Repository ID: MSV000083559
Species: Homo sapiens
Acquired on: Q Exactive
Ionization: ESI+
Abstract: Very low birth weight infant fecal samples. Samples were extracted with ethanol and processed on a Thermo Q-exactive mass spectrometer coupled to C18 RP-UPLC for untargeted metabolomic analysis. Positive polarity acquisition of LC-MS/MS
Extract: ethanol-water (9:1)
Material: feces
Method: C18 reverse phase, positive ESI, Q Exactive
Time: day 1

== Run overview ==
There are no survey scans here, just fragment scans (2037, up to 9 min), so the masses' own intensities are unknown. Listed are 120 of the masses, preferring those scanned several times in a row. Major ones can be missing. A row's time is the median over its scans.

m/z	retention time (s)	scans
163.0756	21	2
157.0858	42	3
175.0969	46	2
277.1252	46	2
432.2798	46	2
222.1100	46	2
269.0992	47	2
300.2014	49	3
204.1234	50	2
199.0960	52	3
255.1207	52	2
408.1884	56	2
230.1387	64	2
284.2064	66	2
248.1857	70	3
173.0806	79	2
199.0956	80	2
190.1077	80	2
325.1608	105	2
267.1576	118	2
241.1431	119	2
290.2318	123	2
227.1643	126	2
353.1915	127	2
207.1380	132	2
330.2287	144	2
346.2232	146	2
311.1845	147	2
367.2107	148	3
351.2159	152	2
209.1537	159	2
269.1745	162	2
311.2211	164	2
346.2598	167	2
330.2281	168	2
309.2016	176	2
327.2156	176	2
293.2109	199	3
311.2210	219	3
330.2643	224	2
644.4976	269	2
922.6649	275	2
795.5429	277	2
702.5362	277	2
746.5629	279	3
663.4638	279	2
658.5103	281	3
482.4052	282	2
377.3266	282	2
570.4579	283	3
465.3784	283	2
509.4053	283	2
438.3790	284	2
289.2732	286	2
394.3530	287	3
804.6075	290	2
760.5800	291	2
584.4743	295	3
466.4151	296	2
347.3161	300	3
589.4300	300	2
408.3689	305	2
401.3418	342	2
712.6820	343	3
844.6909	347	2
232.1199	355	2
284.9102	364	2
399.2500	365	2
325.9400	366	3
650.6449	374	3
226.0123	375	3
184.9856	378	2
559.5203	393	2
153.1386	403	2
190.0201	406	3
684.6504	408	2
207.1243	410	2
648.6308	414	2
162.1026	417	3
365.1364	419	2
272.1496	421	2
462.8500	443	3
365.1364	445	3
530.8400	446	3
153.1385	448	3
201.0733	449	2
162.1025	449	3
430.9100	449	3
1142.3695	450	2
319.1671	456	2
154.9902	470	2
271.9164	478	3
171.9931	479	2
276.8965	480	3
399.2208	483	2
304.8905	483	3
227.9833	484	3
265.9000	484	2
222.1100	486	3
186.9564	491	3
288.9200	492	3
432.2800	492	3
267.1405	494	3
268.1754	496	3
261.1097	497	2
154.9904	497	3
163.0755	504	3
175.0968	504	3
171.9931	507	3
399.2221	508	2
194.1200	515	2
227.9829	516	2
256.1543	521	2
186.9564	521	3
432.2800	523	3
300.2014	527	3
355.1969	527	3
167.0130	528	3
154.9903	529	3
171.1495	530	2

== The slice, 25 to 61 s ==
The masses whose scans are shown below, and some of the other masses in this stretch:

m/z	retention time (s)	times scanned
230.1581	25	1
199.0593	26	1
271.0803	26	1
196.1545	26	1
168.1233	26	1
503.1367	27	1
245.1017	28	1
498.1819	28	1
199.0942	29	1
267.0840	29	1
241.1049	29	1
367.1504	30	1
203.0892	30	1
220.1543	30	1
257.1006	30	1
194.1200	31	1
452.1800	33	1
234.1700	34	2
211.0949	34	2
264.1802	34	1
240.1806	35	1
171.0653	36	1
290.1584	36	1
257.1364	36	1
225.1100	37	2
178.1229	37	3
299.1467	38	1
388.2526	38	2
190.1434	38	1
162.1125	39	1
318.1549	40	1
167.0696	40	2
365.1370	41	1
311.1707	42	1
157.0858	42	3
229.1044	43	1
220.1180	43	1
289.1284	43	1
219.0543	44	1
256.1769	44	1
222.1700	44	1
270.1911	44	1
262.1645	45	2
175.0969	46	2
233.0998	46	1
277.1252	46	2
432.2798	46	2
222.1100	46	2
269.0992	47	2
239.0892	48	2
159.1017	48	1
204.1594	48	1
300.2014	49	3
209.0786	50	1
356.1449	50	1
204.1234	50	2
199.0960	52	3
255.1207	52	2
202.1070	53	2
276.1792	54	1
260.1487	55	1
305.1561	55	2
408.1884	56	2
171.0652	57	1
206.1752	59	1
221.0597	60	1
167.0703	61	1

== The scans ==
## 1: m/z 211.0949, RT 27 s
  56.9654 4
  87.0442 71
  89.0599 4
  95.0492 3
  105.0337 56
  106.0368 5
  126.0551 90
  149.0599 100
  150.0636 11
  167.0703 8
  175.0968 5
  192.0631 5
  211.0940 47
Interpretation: Composition C9H16NaO4+; not identified further. Another ion of the same compound would help confirm this.

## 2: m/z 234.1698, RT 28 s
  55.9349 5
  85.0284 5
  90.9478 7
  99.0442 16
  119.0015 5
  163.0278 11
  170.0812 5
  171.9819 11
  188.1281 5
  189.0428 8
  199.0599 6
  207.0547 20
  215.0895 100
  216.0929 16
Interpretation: Best ion formula, uncertain: C11H24NO4+. This scan alone may not settle the call. Much of the strong signal is not assigned to this ion.

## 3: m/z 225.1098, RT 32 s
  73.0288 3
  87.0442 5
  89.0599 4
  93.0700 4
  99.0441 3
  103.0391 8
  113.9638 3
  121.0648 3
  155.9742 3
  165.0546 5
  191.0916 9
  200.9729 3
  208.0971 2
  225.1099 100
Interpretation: Ion C10H18NaO4+, likely [M+Na]+ of C10H18O4; structure open. Confidence 0.80.
Annotated peaks: 73.0288 C3H5O2+ (loss of C7H13NaO2) | 87.0442 C4H7O2+ (loss of C6H11NaO2) | 89.0599 C4H9O2+ (loss of C6H9NaO2) | 93.0700 C7H9+ | 99.0441 C5H7O2+ (loss of C5H11NaO2) | 103.0391 C4H7O3+ (loss of C6H11NaO) | 121.0648 C8H9O+ | 225.1099 precursor

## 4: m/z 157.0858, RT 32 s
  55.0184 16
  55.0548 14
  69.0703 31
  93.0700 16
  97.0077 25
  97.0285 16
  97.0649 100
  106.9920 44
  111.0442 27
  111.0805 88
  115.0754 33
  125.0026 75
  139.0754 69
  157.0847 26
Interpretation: Ion C8H13O3+, likely [M+H]+ of C8H12O3; structure open. Confidence 0.76.
Annotated peaks: 55.0184 C3H3O+ (loss of C5H10O2) | 55.0548 C4H7+ (loss of C4H6O3) | 69.0703 C5H9+ (loss of C3H4O3) | 93.0700 C7H9+ (loss of CH2O2 + H2O) | 97.0285 C5H5O2+ (loss of C3H8O) | 97.0649 C6H9O+ (loss of C2H4O2) | 111.0442 C6H7O2+ (loss of C2H6O) | 111.0805 C7H11O+ (loss of CH2O2) | 115.0754 C6H11O2+ (loss of C2H2O) | 139.0754 C8H11O2+ (loss of H2O) | 157.0847 precursor
Candidates for C8H12O3 [M+H]+, with the chance of each: 0.04 6-(2-oxopropyl)oxan-2-one, CC(=O)CC1CCCC(=O)O1 | 0.04 5-butanoyloxolan-2-one, CCCC(=O)C1CCC(=O)O1 | 0.03 3-(3-oxobutyl)oxolan-2-one, CC(=O)CCC1CCOC1=O | 0.89 something else

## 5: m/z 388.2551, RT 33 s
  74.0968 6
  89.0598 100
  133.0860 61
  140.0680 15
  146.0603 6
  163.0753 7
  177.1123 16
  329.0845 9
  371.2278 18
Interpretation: [M+NH4]+ of C16H34O9, probably Octaethylene glycol, OCCOCCOCCOCCOCCOCCOCCOCCO. Confidence 0.87. Likely class: Organooxygen compounds.
Annotated peaks: 89.0598 C4H9O2+ | 133.0860 C6H13O3+ | 163.0753 C10H11O2+ | 177.1123 C8H17O4+ | 371.2278 C16H35O9+ (loss of NH3)
Candidates for C16H34O9 [M+NH4]+, with the chance of each: 0.87 Octaethylene glycol, OCCOCCOCCOCCOCCOCCOCCOCCO | 0.13 something else

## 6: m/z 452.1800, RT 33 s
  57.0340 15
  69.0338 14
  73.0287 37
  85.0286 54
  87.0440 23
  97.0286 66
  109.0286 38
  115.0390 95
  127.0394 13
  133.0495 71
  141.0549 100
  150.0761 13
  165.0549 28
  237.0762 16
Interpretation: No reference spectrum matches. Formula: undetermined. Small ions: 141.0549 C7H9O3+, 127.0394 C6H7O3+, 115.0390 C5H7O3+, 109.0286 C6H5O2+, 97.0286 C5H5O2+, 87.0440 C4H7O2+, 85.0286 C4H5O2+, 73.0287 C3H5O2+, 69.0338 C4H5O+, 57.0340 C3H5O+.

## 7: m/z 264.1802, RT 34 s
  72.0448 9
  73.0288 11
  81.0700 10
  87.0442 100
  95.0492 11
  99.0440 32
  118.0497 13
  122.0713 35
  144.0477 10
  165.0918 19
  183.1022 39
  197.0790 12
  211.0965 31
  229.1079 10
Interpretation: Best ion formula, uncertain: C12H26NO5+. Confidence 0.51.
Annotated peaks: 72.0448 C3H6NO+ (loss of C9H20O4) | 73.0288 C3H5O2+ (loss of C9H21NO3) | 81.0700 C6H9+ | 87.0442 C4H7O2+ (loss of C8H19NO3) | 95.0492 C6H7O+ | 99.0440 C5H7O2+ | 118.0497 C4H8NO3+ (loss of C8H18O2) | 165.0918 C10H13O2+ | 183.1022 C10H15O3+

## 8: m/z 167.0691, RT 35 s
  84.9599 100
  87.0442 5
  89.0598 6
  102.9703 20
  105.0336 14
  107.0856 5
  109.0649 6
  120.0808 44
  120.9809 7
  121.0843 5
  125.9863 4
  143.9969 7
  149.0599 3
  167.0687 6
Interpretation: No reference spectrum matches. Formula: undetermined. Small ions: 109.0649 C7H9O+, 89.0598 C4H9O2+.

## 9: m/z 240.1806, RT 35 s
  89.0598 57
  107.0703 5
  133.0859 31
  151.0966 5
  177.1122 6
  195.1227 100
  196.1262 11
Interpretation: [M+NH4]+ of C10H22O5, probably 3,6,9,12-Tetraoxatetradecan-1-ol, CCOCCOCCOCCOCCO. Confidence 0.73. Likely class: Organooxygen compounds.
Annotated peaks: 89.0598 C4H9O2+ | 107.0703 C4H11O3+ (loss of C6H15NO2) | 151.0966 C6H15O4+ (loss of C4H11NO) | 177.1122 C8H17O4+ | 195.1227 C8H19O5+ (loss of C2H7N)
Candidates for C10H22O5 [M+NH4]+, with the chance of each: 0.73 3,6,9,12-Tetraoxatetradecan-1-ol, CCOCCOCCOCCOCCO | 0.27 something else

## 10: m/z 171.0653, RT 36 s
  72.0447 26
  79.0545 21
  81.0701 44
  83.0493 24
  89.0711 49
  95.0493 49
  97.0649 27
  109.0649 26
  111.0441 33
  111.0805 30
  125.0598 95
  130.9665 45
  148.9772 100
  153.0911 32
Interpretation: Ion C8H11O4+, likely [M+H]+ of C8H10O4; structure open. Confidence 0.87.
Annotated peaks: 79.0545 C6H7+ (loss of C2H4O4) | 81.0701 C6H9+ (loss of C2H2O4) | 83.0493 C5H7O+ (loss of C3H4O3) | 95.0493 C6H7O+ (loss of C2H4O3) | 97.0649 C6H9O+ (loss of C2H2O3) | 109.0649 C7H9O+ (loss of CH2O3) | 111.0441 C6H7O2+ (loss of C2H4O2) | 125.0598 C7H9O2+ (loss of CH2O2)

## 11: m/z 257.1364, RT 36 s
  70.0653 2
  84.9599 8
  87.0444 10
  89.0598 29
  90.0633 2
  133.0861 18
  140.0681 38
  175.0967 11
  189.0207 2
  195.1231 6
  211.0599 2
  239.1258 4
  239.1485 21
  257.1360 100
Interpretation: Ion C11H22NaO5+, likely [M+Na]+ of C11H22O5; structure open. Another ion of the same compound would help confirm this. Confidence 0.77.
Annotated peaks: 87.0444 C4H7O2+ (loss of C7H15NaO3) | 89.0598 C4H9O2+ (loss of C7H13NaO3) | 133.0861 C6H13O3+ (loss of C5H9NaO2) | 175.0967 C8H15O4+ (loss of C3H7NaO) | 195.1231 C8H19O5+ (loss of C3H3Na) | 239.1258 C11H20NaO4+ (loss of H2O) | 257.1360 precursor

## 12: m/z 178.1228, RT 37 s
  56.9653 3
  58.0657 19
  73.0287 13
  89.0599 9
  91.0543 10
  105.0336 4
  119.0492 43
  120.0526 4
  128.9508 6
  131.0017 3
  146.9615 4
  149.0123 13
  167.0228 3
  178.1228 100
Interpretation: [M]+ of C11H16NO; a weak lead is trimethyl(phenacyl)azanium, C[N+](C)(C)CC(=O)c1ccccc1 or something close to it. Confidence 0.51.
Annotated peaks: 58.0657 C3H8N+ (loss of C8H8O) | 91.0543 C7H7+ (loss of C4H9NO) | 105.0336 C7H5O+ (loss of C4H11N) | 119.0492 C8H7O+ (loss of C3H9N) | 178.1228 precursor
Candidates for C11H16NO [M]+, with the chance of each: 0.26 trimethyl(phenacyl)azanium, C[N+](C)(C)CC(=O)c1ccccc1 | 0.74 something else

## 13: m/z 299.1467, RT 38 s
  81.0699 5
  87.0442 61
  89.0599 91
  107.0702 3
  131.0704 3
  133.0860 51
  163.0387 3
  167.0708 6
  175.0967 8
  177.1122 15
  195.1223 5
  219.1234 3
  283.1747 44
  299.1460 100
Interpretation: Best ion formula, uncertain: C13H24NaO6+. This scan alone may not settle the call. Confidence 0.78.
Annotated peaks: 81.0699 C6H9+ | 87.0442 C4H7O2+ | 89.0599 C4H9O2+ | 133.0860 C6H13O3+ (loss of C7H11NaO3) | 175.0967 C8H15O4+ (loss of C5H9NaO2) | 177.1122 C8H17O4+ (loss of C5H7NaO2) | 195.1223 C8H19O5+ (loss of C5H5NaO) | 299.1460 precursor

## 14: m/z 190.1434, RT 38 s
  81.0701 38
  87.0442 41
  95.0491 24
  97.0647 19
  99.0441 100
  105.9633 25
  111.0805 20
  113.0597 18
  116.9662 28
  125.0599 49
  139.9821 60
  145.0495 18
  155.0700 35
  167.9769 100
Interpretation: Ion C9H20NO3+, likely [M+NH4]+ of C9H16O3; structure open. Confidence 0.89.
Annotated peaks: 81.0701 C6H9+ | 87.0442 C4H7O2+ (loss of C5H13NO) | 95.0491 C6H7O+ | 97.0647 C6H9O+ | 99.0441 C5H7O2+ | 111.0805 C7H11O+ | 113.0597 C6H9O2+

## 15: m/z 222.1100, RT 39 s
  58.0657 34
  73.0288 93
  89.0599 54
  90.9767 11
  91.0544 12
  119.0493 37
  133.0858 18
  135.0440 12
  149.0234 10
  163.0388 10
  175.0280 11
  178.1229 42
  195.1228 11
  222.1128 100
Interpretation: Ion C12H16NO3+, likely [M+H]+ of C12H15NO3; structure open. Confidence 0.86.
Annotated peaks: 58.0657 C3H8N+ (loss of C9H8O3) | 73.0288 C3H5O2+ (loss of C9H11NO) | 91.0544 C7H7+ (loss of C5H9NO3) | 119.0493 C8H7O+ (loss of C4H9NO2) | 135.0440 C8H7O2+ (loss of C4H9NO) | 149.0234 C8H5O3+ (loss of C4H11N) | 163.0388 C9H7O3+ (loss of C3H9N) | 178.1229 C11H16NO+ (loss of CO2) | 222.1128 precursor

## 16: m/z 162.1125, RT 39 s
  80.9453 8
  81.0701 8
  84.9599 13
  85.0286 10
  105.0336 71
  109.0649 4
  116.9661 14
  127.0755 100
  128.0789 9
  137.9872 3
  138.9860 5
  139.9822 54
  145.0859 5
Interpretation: Ion C7H16NO3+, likely [M+NH4]+ of C7H12O3; structure open. Much of the strong signal is not assigned to this ion.

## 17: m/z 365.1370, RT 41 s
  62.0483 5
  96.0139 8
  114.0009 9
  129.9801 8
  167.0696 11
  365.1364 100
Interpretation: Best ion formula, uncertain: C20H22NaO5+. This scan alone may not settle the call.

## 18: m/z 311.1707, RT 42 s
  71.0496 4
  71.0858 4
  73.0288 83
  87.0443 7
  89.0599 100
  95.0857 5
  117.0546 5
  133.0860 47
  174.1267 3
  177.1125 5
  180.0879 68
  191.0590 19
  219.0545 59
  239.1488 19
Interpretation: [M+H]+ of C13H26O8, probably O=COCCOCCOCCOCCOCCOCCO. Confidence 0.70.
Annotated peaks: 73.0288 C3H5O2+ | 87.0443 C4H7O2+ | 89.0599 C4H9O2+ | 95.0857 C7H11+ | 117.0546 C5H9O3+ (loss of C8H18O5) | 133.0860 C6H13O3+ (loss of C7H14O5) | 177.1125 C8H17O4+ (loss of C5H10O4) | 239.1488 C10H23O6+ (loss of C3H4O2)
Candidates for C13H26O8 [M+H]+, with the chance of each: 0.70 O=COCCOCCOCCOCCOCCOCCO | 0.30 something else

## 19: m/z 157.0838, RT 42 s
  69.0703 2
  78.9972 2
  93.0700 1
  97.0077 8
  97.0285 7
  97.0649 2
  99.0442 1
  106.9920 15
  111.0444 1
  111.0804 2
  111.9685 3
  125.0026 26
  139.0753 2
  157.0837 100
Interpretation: Best ion formula, uncertain: C6H14NaO3+.

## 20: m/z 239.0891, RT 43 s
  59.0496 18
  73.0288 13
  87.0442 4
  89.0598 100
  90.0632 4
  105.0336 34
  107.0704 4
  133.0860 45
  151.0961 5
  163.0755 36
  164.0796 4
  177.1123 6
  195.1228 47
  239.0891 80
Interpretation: Best ion formula, uncertain: C10H16NaO5+. This scan alone may not settle the call. Confidence 0.76.
Annotated peaks: 59.0496 C3H7O+ (loss of C7H9NaO4) | 73.0288 C3H5O2+ (loss of C7H11NaO3) | 89.0598 C4H9O2+ (loss of C6H7NaO3) | 105.0336 C7H5O+ | 133.0860 C6H13O3+ (loss of C4H3NaO2) | 151.0961 C6H15O4+ (loss of C4HNaO) | 163.0755 C10H11O2+ | 239.0891 precursor

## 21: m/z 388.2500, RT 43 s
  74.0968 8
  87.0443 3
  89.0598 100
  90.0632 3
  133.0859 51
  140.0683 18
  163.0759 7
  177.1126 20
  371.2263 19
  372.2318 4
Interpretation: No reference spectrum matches. Ranked ion formulas (unconfirmed): C20H38NO4S+ 0.26. Small ions: 89.0598 C4H9O2+, 74.0968 C4H12N+. Commonly read as 89.0598 (polyethylene glycol unit), though other structures fit.

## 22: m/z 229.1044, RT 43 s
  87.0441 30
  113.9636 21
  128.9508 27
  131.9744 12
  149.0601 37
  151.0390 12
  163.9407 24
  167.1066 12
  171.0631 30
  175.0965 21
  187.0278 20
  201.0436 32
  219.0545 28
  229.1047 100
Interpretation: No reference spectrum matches. Formula: undetermined. Small ions: 87.0441 C4H7O2+.

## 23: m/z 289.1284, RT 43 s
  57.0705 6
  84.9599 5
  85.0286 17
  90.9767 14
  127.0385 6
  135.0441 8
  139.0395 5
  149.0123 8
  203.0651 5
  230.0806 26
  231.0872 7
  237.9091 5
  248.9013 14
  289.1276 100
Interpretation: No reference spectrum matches. Formula: undetermined. Small ions: 139.0395 C7H7O3+, 85.0286 C4H5O2+, 57.0705 C4H9+.

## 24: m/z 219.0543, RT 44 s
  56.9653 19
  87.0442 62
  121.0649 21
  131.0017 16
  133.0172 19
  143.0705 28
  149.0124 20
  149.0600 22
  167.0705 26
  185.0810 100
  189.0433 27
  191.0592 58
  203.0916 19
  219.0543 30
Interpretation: Likely calcium adduct ion: CaC7H15O5+. This scan alone may not settle the call. Confidence 0.95.

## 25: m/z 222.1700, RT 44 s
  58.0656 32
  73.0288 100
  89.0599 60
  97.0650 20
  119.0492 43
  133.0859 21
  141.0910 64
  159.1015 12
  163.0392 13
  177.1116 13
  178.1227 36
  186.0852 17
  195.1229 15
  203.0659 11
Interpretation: Best ion formula, uncertain: C10H24NO4+. Confidence 0.79.
Annotated peaks: 73.0288 C3H5O2+ | 89.0599 C4H9O2+ (loss of C6H15NO2) | 97.0650 C6H9O+ | 133.0859 C6H13O3+ (loss of C4H11NO) | 141.0910 C8H13O2+ | 159.1015 C8H15O3+ | 177.1116 C8H17O4+ (loss of C2H7N)

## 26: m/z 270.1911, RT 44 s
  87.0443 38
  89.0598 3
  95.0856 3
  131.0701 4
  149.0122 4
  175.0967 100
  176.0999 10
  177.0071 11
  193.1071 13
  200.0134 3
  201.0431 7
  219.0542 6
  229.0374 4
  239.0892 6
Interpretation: Best ion formula, uncertain: C11H28NO6+. Confidence 0.51.
Annotated peaks: 87.0443 C4H7O2+ | 175.0967 C8H15O4+ | 193.1071 C8H17O5+

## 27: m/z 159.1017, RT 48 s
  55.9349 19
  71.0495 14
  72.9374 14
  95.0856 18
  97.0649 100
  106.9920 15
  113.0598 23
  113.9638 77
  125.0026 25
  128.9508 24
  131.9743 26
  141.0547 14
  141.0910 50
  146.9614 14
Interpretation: Ion C8H15O3+, likely [M+H]+ of C8H14O3; structure open. Much of the strong signal is not assigned to this ion.

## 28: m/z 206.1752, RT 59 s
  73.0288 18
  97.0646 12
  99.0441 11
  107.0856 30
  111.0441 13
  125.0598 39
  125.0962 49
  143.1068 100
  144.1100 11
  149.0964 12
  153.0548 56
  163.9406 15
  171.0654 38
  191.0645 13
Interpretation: Ion C10H24NO3+, likely [M+NH4]+ of C10H20O3; structure open. Confidence 0.97.
Annotated peaks: 73.0288 C3H5O2+ | 97.0646 C6H9O+ | 99.0441 C5H7O2+ | 107.0856 C8H11+ | 125.0962 C8H13O+ | 143.1068 C8H15O2+

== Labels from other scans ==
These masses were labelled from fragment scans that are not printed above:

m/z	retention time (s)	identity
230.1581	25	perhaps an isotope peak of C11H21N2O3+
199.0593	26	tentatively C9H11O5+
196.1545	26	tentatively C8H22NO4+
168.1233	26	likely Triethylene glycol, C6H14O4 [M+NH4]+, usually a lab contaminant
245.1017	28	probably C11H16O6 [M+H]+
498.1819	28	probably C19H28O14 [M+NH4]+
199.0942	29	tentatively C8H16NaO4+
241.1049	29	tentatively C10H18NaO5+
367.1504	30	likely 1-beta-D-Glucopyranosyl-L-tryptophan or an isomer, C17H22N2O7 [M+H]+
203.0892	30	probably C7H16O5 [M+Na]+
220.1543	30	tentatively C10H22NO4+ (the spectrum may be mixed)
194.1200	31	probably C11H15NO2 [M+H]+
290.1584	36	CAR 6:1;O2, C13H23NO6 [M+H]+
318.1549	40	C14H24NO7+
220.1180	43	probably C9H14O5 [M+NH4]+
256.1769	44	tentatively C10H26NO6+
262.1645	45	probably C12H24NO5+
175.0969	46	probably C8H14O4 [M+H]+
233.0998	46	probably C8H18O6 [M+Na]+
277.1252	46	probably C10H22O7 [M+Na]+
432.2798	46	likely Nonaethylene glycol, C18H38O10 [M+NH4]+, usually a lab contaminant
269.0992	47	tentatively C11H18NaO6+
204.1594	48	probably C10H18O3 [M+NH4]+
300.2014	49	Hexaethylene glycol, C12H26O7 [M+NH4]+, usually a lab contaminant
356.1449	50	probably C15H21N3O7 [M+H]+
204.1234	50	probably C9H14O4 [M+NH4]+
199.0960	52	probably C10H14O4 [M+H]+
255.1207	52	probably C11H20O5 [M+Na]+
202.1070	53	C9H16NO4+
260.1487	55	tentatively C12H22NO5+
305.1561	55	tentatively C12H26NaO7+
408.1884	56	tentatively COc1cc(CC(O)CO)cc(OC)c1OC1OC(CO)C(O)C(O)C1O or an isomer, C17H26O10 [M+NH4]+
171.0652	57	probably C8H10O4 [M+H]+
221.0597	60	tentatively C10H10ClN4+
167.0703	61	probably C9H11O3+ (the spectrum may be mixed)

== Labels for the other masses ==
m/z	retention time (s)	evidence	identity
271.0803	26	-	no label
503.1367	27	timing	probably [M+Na]+ of the molecule that gives 498.1819 (C19H28O14)
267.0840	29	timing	probably [M+Na]+ of the molecule that gives 245.1017 (C11H16O6)
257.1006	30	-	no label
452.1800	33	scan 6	no label
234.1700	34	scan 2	tentatively C11H24NO4+ (the spectrum may be mixed)
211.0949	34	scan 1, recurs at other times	probably C9H16NaO4+ (perhaps background, or a peak's tail)
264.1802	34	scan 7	tentatively C12H26NO5+
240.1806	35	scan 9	likely 3,6,9,12-Tetraoxatetradecan-1-ol, C10H22O5 [M+NH4]+, usually a lab contaminant
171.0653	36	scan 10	probably C8H10O4 [M+H]+
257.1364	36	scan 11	probably C11H22O5 [M+Na]+
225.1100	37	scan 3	probably C10H18O4 [M+Na]+
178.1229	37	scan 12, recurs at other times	tentatively trimethyl(phenacyl)azanium or an isomer, C11H16NO [M]+ (perhaps background, or a peak's tail)
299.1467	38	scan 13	tentatively C13H24NaO6+
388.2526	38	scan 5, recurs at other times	likely Octaethylene glycol, C16H34O9 [M+NH4]+, usually a lab contaminant (perhaps background, or a peak's tail)
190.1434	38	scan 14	probably C9H16O3 [M+NH4]+
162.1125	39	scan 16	probably C7H12O3 [M+NH4]+ (the spectrum may be mixed)
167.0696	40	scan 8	no label
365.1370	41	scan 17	tentatively C20H22NaO5+
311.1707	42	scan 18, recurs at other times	likely O=COCCOCCOCCOCCOCCOCCO, C13H26O8 [M+H]+, usually a lab contaminant (perhaps background, or a peak's tail)
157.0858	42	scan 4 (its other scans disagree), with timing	probably [M+H-H2O]+ of the molecule that gives 175.0969 (C8H14O4)
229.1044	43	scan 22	no label
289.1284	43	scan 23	no label
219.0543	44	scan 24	probably a calcium adduct ion
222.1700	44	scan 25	tentatively C10H24NO4+
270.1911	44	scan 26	tentatively C11H28NO6+
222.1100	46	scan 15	probably C12H15NO3 [M+H]+
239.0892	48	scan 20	tentatively C10H16NaO5+
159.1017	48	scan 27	probably C8H14O3 [M+H]+ (the spectrum may be mixed)
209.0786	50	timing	probably [M+Na]+ of the molecule that gives 204.1234 (C9H14O4)
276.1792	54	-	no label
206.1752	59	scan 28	probably C10H20O3 [M+NH4]+

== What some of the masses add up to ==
- At 28 s, 2 masses probably come from one molecule, C11H16O6: 245.1017 [M+H]+ and 267.0840 [M+Na]+.
- At 28 s, 2 masses probably come from one molecule, C19H28O14: 498.1819 [M+NH4]+ and 503.1367 [M+Na]+.
- At 46 s, 2 masses probably come from one molecule, C8H14O4: 175.0969 [M+H]+ and 157.0858 [M+H-H2O]+.
- At 50 s, 2 masses probably come from one molecule, C9H14O4: 204.1234 [M+NH4]+ and 209.0786 [M+Na]+.